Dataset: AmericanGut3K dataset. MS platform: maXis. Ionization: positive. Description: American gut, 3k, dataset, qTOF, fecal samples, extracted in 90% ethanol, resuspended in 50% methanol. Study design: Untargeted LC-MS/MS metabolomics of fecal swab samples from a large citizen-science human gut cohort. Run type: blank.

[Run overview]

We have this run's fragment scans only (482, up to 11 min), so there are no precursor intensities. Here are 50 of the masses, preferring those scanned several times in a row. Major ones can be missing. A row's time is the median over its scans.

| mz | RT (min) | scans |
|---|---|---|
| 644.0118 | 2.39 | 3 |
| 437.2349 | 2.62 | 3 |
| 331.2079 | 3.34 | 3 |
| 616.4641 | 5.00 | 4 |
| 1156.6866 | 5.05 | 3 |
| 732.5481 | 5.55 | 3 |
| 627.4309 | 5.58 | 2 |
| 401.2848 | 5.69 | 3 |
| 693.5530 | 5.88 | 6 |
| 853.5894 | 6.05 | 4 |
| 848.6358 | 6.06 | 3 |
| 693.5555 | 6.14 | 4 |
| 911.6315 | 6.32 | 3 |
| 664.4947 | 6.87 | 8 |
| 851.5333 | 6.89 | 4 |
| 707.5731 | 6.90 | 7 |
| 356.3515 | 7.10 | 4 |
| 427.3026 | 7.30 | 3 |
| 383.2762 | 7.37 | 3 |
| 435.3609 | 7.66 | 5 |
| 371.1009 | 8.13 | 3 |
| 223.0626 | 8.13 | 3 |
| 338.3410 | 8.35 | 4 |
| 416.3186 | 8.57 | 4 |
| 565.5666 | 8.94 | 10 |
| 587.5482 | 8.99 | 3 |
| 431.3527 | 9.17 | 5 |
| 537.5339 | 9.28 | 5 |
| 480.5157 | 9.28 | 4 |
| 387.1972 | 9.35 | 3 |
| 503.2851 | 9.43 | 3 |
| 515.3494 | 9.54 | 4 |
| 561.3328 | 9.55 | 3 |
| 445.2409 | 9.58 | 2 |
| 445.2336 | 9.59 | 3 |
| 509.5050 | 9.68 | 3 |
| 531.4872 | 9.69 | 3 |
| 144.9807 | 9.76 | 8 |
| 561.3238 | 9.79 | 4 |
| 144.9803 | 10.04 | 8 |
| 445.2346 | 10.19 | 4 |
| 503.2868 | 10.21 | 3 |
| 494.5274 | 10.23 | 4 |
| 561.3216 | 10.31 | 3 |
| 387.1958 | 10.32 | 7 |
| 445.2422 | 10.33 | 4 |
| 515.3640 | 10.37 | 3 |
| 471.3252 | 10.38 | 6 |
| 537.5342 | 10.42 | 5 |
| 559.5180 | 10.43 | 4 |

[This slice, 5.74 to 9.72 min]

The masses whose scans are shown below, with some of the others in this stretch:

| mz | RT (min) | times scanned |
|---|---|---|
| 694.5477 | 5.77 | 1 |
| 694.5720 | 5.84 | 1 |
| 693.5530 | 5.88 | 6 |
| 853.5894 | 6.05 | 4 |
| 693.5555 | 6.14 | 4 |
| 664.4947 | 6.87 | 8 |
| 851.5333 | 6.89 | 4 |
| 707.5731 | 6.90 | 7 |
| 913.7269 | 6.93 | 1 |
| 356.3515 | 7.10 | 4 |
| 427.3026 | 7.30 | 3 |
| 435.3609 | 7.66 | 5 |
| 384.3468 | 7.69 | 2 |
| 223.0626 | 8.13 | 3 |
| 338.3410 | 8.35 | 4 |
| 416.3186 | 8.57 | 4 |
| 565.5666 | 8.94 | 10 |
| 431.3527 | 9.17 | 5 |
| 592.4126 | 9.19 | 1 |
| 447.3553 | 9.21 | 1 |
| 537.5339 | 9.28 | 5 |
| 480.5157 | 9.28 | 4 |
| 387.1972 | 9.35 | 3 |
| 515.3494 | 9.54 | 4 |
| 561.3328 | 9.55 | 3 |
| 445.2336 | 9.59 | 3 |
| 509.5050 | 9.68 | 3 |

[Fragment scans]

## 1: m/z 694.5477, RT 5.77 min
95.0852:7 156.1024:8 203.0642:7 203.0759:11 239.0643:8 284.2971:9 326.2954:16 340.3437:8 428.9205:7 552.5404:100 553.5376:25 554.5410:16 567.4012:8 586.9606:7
By mass alone: 156.1024 C8H14NO2+, 95.0852 C7H11+. No formula scored well. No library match.

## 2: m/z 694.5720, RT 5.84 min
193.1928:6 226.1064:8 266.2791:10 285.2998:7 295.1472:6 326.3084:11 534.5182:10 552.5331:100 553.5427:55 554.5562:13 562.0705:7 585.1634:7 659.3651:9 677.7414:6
Formula candidates: C38H81NO7P+, score 0.17. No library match.

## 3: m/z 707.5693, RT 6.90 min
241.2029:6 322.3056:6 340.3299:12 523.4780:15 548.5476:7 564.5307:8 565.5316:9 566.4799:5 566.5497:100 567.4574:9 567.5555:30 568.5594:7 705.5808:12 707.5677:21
Ion formula probably C38H80N2O7P+.
Fragment ions: 564.5307 C36H70NO3+; 565.5316 C35H69N2O3+; 566.5497 C36H72NO3+; 707.5677 C38H80N2O7P+ (precursor)

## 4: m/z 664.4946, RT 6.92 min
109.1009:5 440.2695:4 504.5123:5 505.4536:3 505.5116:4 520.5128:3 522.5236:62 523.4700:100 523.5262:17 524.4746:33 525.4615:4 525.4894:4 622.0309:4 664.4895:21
phosphatidylethanolamine; PE 30:0; C35H70NO8P; [M+H]+.
Fragment ions: 109.1009 C8H13+; 504.5123 C34H66NO+; 522.5236 C34H68NO2+; 523.4700 C33H63O4+; 664.4895 C35H71NO8P+ (precursor)

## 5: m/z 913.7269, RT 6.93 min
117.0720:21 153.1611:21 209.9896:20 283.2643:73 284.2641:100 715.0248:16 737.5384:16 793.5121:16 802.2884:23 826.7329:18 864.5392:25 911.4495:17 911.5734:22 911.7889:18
Ion formula probably C60H97O6+. A better scan would help confirm this.

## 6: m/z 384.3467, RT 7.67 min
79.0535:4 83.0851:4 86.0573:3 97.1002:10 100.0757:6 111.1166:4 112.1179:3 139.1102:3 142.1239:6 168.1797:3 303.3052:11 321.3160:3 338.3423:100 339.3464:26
C23H46NO3+; most likely C23H45NO3 as [M+H]+. No structure assigned.
Fragment ions: 97.1002 C7H13+; 100.0757 C5H10NO+; 111.1166 C8H15+; 303.3052 C22H39+; 338.3423 C22H44NO+ (CH2O2 lost)

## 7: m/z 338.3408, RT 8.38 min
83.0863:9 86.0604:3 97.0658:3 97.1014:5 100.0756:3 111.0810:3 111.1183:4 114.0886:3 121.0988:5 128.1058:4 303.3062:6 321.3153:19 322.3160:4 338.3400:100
C22H44NO+; most likely C22H43NO as [M+H]+. No structure assigned. Class: Fatty Acyls.
Fragment ions: 83.0863 C6H11+; 86.0604 C4H8NO+; 97.1014 C7H13+; 100.0756 C5H10NO+; 111.0810 C7H11O+; 128.1058 C7H14NO+; 321.3153 C22H41O+ (NH3 lost); 338.3400 C22H44NO+ (precursor)

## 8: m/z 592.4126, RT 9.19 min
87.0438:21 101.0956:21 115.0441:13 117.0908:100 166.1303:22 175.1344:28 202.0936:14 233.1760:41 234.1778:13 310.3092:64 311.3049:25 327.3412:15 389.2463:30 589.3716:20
By mass alone: 87.0438 C4H7O2+. No formula scored well. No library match.

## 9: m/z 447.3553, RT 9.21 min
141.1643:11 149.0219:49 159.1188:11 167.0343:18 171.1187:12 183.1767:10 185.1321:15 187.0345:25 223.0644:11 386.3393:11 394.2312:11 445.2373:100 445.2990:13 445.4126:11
By mass alone: 141.1643 C10H21+. No formula scored well. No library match.

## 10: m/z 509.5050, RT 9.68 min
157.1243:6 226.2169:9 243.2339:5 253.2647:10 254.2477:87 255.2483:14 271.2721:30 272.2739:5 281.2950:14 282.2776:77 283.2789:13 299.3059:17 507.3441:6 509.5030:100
C32H65N2O2+; most likely C32H64N2O2 as [M+H]+. No structure assigned.
Fragment ions: 226.2169 C14H28NO+; 253.2647 C16H33N2+; 254.2477 C16H32NO+; 271.2721 C16H35N2O+; 281.2950 C18H37N2+; 282.2776 C18H36NO+; 299.3059 C18H39N2O+; 509.5030 C32H65N2O2+ (precursor)
Chance of each structure for C32H64N2O2 [M+H]+: N-[2-(tetradecanoylamino)ethyl]hexadecanamide, CCCCCCCCCCCCCCCC(=O)NCCNC(=O)CCCCCCCCCCCCC 0.50; not listed 0.50

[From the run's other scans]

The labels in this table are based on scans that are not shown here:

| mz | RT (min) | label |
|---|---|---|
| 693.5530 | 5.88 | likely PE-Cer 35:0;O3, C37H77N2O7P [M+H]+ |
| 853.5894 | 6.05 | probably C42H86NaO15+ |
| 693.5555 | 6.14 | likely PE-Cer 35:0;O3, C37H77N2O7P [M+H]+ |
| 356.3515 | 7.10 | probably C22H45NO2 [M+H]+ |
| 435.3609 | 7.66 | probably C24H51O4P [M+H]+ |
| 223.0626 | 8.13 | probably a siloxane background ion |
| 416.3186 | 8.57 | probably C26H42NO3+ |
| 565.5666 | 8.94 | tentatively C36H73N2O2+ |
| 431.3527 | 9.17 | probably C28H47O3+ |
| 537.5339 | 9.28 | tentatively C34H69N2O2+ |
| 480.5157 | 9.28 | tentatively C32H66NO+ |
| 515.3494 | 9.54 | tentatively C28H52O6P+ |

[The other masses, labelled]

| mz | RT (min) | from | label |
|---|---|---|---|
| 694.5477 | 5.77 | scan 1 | not assigned |
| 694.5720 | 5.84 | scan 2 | not assigned |
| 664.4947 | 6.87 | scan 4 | PE 30:0, C35H70NO8P [M+H]+ |
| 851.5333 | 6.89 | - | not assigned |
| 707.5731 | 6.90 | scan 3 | tentatively C38H80N2O7P+ |
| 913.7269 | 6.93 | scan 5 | tentatively C60H97O6+ |
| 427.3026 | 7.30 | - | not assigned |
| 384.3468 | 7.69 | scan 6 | probably C23H45NO3 [M+H]+ |
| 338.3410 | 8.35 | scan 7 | probably C22H43NO [M+H]+ |
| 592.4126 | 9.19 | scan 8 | not assigned |
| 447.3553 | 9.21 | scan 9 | not assigned |
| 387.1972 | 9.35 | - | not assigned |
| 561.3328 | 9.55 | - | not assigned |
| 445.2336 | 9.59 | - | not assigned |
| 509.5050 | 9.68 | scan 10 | probably C32H64N2O2 [M+H]+ |